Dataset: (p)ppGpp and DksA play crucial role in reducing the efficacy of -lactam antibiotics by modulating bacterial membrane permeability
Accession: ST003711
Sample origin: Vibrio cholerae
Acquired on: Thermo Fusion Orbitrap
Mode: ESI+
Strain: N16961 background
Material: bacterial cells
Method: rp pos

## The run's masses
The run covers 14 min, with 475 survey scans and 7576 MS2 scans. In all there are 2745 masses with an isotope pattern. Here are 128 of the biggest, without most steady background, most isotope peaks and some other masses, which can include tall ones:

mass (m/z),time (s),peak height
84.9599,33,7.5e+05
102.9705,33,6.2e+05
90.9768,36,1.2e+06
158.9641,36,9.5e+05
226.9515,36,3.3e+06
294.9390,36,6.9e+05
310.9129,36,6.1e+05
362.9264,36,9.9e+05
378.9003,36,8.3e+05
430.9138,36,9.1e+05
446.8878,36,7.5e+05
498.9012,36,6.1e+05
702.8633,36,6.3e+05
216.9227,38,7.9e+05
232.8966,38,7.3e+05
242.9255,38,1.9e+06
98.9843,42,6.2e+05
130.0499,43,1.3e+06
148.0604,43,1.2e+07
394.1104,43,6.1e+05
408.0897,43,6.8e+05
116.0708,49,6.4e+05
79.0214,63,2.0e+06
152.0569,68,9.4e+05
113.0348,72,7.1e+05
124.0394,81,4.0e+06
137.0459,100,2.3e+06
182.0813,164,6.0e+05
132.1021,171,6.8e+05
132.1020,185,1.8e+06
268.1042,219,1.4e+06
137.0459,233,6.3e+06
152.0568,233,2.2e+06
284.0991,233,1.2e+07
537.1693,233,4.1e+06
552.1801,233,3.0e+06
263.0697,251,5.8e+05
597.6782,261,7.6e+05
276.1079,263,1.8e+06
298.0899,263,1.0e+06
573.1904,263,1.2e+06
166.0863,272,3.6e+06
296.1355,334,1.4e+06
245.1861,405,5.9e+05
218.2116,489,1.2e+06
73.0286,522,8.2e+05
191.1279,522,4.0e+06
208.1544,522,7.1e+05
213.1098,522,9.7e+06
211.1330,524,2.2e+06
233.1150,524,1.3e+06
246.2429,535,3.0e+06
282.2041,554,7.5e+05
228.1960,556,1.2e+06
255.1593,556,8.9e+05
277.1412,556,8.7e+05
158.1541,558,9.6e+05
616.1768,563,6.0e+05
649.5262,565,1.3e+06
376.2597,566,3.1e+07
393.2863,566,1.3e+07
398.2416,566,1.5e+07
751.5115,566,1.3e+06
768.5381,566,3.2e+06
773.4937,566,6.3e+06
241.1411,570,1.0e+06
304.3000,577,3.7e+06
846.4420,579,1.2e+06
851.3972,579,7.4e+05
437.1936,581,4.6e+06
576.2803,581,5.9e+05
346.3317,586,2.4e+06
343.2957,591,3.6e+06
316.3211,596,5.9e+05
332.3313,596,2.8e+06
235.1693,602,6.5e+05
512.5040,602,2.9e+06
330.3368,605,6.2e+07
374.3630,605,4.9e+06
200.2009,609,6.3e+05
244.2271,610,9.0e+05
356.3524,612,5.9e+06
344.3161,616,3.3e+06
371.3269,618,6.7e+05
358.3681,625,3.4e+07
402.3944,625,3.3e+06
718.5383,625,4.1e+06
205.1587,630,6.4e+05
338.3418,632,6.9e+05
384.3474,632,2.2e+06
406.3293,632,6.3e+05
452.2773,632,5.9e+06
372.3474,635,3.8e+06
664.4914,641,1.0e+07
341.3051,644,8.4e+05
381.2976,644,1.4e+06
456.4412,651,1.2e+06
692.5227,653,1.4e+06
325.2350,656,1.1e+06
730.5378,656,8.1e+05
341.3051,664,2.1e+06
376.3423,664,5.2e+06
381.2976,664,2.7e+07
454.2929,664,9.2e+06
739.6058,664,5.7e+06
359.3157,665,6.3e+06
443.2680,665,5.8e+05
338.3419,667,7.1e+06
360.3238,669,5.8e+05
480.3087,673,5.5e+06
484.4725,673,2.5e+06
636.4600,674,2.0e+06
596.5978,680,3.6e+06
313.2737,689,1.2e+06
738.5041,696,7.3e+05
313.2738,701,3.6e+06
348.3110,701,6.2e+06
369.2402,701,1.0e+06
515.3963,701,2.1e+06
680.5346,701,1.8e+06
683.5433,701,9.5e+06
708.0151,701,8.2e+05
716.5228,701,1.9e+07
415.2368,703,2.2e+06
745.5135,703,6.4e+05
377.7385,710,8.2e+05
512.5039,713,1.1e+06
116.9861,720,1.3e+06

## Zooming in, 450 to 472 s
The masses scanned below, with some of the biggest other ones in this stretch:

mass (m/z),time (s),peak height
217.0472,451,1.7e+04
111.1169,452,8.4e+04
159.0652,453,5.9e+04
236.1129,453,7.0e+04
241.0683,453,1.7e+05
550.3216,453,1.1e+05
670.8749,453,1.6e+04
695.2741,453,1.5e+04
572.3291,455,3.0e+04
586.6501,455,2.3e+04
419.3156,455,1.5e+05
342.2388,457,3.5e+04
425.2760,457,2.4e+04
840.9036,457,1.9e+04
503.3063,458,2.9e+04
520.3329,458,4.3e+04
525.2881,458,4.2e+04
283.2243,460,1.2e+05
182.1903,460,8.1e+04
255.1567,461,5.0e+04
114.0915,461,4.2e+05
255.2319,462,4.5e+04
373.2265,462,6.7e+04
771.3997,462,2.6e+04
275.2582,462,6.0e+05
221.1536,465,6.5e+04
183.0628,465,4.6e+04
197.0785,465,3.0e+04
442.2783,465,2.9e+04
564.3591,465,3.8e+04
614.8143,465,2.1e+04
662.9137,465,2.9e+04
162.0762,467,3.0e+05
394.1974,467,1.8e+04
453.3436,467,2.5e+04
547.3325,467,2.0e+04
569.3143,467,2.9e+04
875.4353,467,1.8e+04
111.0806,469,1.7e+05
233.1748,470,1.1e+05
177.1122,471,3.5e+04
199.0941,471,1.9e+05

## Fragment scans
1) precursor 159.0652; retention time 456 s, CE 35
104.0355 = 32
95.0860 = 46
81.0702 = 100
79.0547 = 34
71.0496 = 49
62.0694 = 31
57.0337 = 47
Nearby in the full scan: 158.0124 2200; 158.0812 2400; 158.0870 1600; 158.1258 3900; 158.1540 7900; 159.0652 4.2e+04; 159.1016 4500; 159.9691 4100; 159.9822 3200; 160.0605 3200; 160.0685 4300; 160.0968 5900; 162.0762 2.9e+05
Ion formula C7H11O4+; adduct and structure open. Confidence 0.94.
Peaks:
- 57.0337: C3H5O+
- 71.0496: C4H7O+
- 79.0547: C6H7+
- 81.0702: C6H9+
Structure candidates, most likely first:
- 4-formyloxybut-2-enyl acetate, CC(=O)OCC=CCOC=O as [M+H]+ (8%)
- Glyceryl diacetate, CC(=O)OCC(CO)OC(C)=O as [M+H-H2O]+ (6%)
- acetyl 3-methyl-2-oxobutanoate, CC(=O)OC(=O)C(=O)C(C)C as [M+H]+ (in silico) (4%)
- not listed (82%)

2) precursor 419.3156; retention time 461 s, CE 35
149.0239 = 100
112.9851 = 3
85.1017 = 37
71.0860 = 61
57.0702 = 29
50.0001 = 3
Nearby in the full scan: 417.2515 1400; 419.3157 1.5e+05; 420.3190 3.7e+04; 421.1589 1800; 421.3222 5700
C26H43O4+ fits the precursor's mass; [M+H]+ of C26H42O4. Structure not assigned.
Peaks:
- 57.0702: C4H9+
- 71.0860: C5H11+
- 85.1017: C6H13+
- 149.0239: C8H5O3+

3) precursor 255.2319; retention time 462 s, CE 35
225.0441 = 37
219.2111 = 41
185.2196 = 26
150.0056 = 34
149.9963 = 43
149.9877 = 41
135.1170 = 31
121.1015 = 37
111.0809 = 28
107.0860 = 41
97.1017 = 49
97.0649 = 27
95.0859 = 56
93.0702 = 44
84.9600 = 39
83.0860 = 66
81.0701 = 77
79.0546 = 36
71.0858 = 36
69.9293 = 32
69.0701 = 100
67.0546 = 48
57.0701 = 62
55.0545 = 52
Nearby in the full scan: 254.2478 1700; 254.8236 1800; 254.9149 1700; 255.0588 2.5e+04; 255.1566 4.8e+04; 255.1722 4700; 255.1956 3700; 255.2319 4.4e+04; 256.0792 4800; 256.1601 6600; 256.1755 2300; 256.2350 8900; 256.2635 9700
Ion formula C16H31O2+; adduct and structure open. Confidence 1.00. Class: Fatty Acyls.
Peaks:
- 55.0545: C4H7+
- 57.0701: C4H9+
- 67.0546: C5H7+
- 69.0701: C5H9+
- 71.0858: C5H11+
- 79.0546: C6H7+
- 81.0701: C6H9+
- 83.0860: C6H11+
- 93.0702: C7H9+
- 95.0859: C7H11+
- 97.0649: C6H9O+
- 97.1017: C7H13+
- 107.0860: C8H11+
- 111.0809: C7H11O+
- 121.1015: C9H13+
- 135.1170: C10H15+
- 219.2111: C16H27+

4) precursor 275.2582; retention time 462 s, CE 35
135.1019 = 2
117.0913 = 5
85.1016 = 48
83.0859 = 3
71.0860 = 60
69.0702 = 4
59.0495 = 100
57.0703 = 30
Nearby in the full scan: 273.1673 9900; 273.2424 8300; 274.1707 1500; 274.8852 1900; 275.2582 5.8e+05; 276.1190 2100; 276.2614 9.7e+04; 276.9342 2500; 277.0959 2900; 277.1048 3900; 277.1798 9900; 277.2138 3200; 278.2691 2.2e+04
C16H35O3+; most likely C16H34O3 as [M+H]+. No structure assigned. Confidence 0.99.
Peaks:
- 57.0703: C4H9+
- 59.0495: C3H7O+
- 71.0860: C5H11+
- 85.1016: C6H13+
- 117.0913: C6H13O2+
Structure candidates for C16H34O3 [M+H]+, most likely first:
- 1-(1-decoxypropan-2-yloxy)propan-2-ol, CCCCCCCCCCOCC(C)OCC(C)O (11%)
- CC(C)CCCC(C)CCOCC(C)OCC(C)O (in silico) (8%)
- not listed (81%)

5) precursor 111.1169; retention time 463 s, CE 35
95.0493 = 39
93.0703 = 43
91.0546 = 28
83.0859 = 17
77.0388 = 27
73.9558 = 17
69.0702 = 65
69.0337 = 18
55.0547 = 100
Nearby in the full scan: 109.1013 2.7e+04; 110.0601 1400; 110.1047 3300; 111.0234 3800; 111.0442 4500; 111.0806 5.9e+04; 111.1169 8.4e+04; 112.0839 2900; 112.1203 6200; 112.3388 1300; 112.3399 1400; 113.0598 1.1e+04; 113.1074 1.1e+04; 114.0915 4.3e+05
Ion formula C8H15+; adduct and structure open. Confidence 1.00.
Peaks:
- 55.0547: C4H7+
- 69.0702: C5H9+
- 83.0859: C6H11+

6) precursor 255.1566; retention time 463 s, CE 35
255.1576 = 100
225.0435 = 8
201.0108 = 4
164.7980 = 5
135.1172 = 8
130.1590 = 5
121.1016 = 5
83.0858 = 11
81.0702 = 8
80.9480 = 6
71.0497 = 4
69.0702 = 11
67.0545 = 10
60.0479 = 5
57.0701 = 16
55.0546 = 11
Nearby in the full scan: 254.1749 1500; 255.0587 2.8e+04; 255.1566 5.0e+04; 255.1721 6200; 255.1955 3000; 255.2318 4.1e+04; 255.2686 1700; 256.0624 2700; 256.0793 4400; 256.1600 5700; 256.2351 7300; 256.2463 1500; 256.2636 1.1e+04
Ion formula C12H24NaO4+; adduct and structure open. This ion alone may not settle the call. Confidence 0.96.
Peaks:
- 55.0546: C4H7+
- 57.0701: C4H9+
- 67.0545: C5H7+
- 69.0702: C5H9+
- 71.0497: C4H7O+
- 81.0702: C6H9+
- 83.0858: C6H11+
- 121.1016: C9H13+
- 135.1172: C10H15+
- 255.1576: precursor

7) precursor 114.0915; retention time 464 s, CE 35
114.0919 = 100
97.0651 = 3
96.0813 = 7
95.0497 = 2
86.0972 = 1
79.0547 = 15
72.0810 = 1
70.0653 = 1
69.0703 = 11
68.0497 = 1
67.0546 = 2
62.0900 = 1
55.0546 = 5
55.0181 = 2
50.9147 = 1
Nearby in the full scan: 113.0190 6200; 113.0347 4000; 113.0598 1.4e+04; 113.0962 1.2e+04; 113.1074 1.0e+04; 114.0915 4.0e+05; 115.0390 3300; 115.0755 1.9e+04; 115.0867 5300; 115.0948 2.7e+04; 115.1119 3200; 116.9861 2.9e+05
Ion formula C6H12NO+; adduct and structure open. Confidence 1.00.
Peaks:
- 55.0181: C3H3O+
- 55.0546: C4H7+
- 67.0546: C5H7+
- 68.0497: C4H6N+
- 69.0703: C5H9+
- 70.0653: C4H8N+
- 72.0810: C4H10N+
- 79.0547: C6H7+
- 86.0972: C5H12N+
- 96.0813: C6H10N+
- 97.0651: C6H9O+
- 114.0919: precursor

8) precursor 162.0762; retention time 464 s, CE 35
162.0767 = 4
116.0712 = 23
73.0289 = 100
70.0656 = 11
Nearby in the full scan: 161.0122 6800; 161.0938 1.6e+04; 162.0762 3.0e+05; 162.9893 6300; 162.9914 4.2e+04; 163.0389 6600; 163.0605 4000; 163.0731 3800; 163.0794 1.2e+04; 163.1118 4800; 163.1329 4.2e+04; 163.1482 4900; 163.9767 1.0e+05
Ion formula C6H12NO4+; adduct and structure open. Confidence 0.99.
Peaks:
- 70.0656: C4H8N+
- 73.0289: C3H5O2+
- 116.0712: C5H10NO2+
- 162.0767: precursor

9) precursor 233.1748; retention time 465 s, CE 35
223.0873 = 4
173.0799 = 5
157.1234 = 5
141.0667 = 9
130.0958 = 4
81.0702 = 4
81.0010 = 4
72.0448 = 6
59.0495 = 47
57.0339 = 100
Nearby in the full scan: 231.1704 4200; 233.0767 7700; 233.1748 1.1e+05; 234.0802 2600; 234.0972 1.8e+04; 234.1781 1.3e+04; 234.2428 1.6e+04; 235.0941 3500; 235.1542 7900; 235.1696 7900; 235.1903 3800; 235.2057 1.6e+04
Ion formula C12H25O4+; adduct and structure open. Confidence 0.98.
Peaks:
- 57.0339: C3H5O+
- 59.0495: C3H7O+
- 81.0702: C6H9+
- 157.1234: C9H17O2+
Structure candidates, most likely first:
- C=CCOCC(C)OCC(C)OCC(C)O as [M+H]+ (5%)
- Tetrapropylene glycol, CC(O)COC(C)COC(C)COC(C)CO as [M+H-H2O]+ (5%)
- not listed (90%)

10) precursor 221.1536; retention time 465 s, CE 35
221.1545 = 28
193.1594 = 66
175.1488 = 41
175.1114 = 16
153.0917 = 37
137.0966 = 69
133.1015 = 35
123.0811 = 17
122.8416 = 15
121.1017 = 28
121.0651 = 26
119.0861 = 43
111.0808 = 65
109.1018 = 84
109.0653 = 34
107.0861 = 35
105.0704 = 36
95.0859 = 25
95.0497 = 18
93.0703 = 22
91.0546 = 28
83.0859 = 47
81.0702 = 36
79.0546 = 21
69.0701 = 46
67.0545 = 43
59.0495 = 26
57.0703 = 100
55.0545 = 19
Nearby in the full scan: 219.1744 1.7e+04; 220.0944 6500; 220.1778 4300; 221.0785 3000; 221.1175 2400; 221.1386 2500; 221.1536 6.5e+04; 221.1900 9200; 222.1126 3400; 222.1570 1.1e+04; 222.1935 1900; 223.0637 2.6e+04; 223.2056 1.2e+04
Ion formula C14H21O2+; adduct and structure open. Confidence 1.00.
Peaks:
- 55.0545: C4H7+
- 57.0703: C4H9+
- 59.0495: C3H7O+
- 67.0545: C5H7+
- 69.0701: C5H9+
- 79.0546: C6H7+
- 81.0702: C6H9+
- 83.0859: C6H11+
- 91.0546: C7H7+
- 93.0703: C7H9+
- 95.0497: C6H7O+
- 95.0859: C7H11+
- 105.0704: C8H9+
- 107.0861: C8H11+
- 109.0653: C7H9O+
- 109.1018: C8H13+
- 111.0808: C7H11O+
- 119.0861: C9H11+
- 121.0651: C8H9O+
- 121.1017: C9H13+
- 123.0811: C8H11O+
- 133.1015: C10H13+
- 137.0966: C9H13O+
- 153.0917: C9H13O2+
- 175.1488: C13H19+
- 193.1594: C13H21O+
- 221.1545: precursor

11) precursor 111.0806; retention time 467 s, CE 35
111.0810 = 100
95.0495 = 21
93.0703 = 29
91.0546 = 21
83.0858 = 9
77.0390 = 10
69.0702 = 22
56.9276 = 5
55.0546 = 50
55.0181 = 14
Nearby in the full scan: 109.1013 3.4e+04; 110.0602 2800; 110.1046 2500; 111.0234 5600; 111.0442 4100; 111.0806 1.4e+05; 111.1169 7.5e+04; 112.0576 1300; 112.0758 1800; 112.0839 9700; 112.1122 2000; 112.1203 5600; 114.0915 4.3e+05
Ion formula C7H11O+; adduct and structure open. Possibly formed in the source. Confidence 1.00.
Peaks:
- 55.0181: C3H3O+
- 55.0546: C4H7+
- 69.0702: C5H9+
- 77.0390: C6H5+
- 83.0858: C6H11+
- 93.0703: C7H9+
- 95.0495: C6H7O+
- 111.0810: precursor

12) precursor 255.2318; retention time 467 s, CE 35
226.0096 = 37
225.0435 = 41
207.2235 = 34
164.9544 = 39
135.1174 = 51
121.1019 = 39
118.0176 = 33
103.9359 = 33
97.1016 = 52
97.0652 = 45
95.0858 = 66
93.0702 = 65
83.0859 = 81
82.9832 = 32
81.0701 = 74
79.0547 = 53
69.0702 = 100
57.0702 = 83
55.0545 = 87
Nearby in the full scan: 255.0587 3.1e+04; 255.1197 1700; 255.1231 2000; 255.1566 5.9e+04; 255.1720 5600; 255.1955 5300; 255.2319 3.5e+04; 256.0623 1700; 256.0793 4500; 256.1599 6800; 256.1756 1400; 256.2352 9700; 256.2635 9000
Ion formula C16H31O2+; adduct and structure open. Confidence 1.00. Class: Fatty Acyls.
Peaks:
- 55.0545: C4H7+
- 57.0702: C4H9+
- 69.0702: C5H9+
- 79.0547: C6H7+
- 81.0701: C6H9+
- 83.0859: C6H11+
- 93.0702: C7H9+
- 95.0858: C7H11+
- 97.0652: C6H9O+
- 97.1016: C7H13+
- 121.1019: C9H13+
- 135.1174: C10H15+

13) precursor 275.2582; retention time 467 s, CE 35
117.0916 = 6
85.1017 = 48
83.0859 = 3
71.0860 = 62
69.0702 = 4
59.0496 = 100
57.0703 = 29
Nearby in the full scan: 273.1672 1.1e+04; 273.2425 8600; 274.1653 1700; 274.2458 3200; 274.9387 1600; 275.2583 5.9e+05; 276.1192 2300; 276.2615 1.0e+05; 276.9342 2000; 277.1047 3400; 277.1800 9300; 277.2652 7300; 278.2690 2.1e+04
C16H35O3+; most likely C16H34O3 as [M+H]+. No structure assigned. Confidence 0.99.
Peaks:
- 57.0703: C4H9+
- 59.0496: C3H7O+
- 69.0702: C5H9+
- 71.0860: C5H11+
- 85.1017: C6H13+
- 117.0916: C6H13O2+
Structure candidates for C16H34O3 [M+H]+, most likely first:
- 1-(1-decoxypropan-2-yloxy)propan-2-ol, CCCCCCCCCCOCC(C)OCC(C)O (11%)
- CC(C)CCCC(C)CCOCC(C)OCC(C)O (in silico) (8%)
- not listed (81%)

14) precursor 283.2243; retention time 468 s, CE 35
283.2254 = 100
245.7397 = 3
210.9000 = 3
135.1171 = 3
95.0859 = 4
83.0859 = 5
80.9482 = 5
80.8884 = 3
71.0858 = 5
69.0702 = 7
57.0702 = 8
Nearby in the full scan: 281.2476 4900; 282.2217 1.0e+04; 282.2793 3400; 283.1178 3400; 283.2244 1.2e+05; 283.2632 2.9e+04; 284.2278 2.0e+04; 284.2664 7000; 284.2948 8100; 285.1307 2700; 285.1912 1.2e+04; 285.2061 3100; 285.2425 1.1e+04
C15H32NaO3+; most likely C15H32O3 as [M+Na]+. No structure assigned. Confidence 0.90. Class: Organooxygen compounds. This ion alone may not settle the call.
Peaks:
- 57.0702: C4H9+
- 69.0702: C5H9+
- 71.0858: C5H11+
- 83.0859: C6H11+
- 95.0859: C7H11+
- 135.1171: C10H15+
- 283.2254: precursor

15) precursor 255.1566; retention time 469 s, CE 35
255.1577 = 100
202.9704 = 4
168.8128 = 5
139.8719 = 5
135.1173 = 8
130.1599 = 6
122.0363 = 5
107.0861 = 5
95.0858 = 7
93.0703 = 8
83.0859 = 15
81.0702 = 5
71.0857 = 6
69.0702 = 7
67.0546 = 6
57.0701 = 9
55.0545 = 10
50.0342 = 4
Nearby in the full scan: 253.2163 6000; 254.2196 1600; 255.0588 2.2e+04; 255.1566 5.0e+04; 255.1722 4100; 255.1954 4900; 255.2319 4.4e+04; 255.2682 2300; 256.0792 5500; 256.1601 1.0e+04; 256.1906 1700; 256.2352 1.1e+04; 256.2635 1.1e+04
Ion formula C12H24NaO4+; adduct and structure open. This ion alone may not settle the call. Confidence 0.96.
Peaks:
- 55.0545: C4H7+
- 57.0701: C4H9+
- 67.0546: C5H7+
- 69.0702: C5H9+
- 71.0857: C5H11+
- 81.0702: C6H9+
- 83.0859: C6H11+
- 93.0703: C7H9+
- 95.0858: C7H11+
- 107.0861: C8H11+
- 135.1173: C10H15+
- 255.1577: precursor

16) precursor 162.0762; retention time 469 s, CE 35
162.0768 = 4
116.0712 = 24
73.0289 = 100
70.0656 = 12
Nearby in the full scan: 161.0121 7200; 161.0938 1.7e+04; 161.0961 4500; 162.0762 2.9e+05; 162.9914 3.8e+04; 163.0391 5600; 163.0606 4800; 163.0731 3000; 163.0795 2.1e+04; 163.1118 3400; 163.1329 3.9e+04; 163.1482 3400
Ion formula C6H12NO4+; adduct and structure open. Confidence 0.99.
Peaks:
- 70.0656: C4H8N+
- 73.0289: C3H5O2+
- 116.0712: C5H10NO2+
- 162.0768: precursor

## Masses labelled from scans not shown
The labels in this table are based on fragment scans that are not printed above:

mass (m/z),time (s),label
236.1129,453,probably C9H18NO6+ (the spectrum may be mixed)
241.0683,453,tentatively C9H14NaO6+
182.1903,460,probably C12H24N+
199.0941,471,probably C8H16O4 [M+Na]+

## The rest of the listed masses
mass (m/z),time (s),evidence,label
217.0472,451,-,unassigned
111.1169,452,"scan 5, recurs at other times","C8H15+ (perhaps background, or a peak's tail)"
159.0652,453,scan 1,C7H11O4+
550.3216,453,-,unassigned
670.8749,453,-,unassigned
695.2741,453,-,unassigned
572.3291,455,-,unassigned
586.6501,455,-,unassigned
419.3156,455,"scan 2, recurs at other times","probably C26H42O4 [M+H]+ (perhaps background, or a peak's tail)"
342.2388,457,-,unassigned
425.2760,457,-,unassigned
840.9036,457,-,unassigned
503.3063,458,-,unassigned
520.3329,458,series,"likely an ethoxylated polymer, in a series 44.026 Da apart in neutral mass"
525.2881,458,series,"likely an ethoxylated polymer, in a series 44.026 Da apart in neutral mass"
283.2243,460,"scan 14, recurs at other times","probably C15H32O3 [M+Na]+ (perhaps background, or a peak's tail)"
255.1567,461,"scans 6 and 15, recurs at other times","probably C12H24NaO4+ (perhaps background, or a peak's tail)"
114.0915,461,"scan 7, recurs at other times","C6H12NO+ (perhaps background, or a peak's tail)"
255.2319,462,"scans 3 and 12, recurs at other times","C16H31O2+ (perhaps background, or a peak's tail)"
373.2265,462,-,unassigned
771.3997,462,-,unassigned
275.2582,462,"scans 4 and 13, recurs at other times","probably C16H34O3 [M+H]+ (perhaps background, or a peak's tail)"
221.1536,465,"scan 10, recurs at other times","C14H21O2+ (perhaps background, or a peak's tail)"
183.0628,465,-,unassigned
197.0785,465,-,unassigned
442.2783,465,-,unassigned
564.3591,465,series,"likely an ethoxylated polymer, in a series 44.026 Da apart in neutral mass"
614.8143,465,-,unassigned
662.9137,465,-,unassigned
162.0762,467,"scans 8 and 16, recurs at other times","C6H12NO4+ (perhaps background, or a peak's tail)"
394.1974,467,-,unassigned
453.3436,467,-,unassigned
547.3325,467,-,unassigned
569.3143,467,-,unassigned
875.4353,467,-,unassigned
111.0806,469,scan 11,C7H11O+
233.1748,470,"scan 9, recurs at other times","C12H25O4+ (perhaps background, or a peak's tail)"
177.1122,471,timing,probably [M+H]+ of the molecule that gives 199.0941 (C8H16O4)

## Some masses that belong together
- At 471 s, 2 masses probably come from one molecule, C8H16O4: 199.0941 [M+Na]+ and 177.1122 [M+H]+.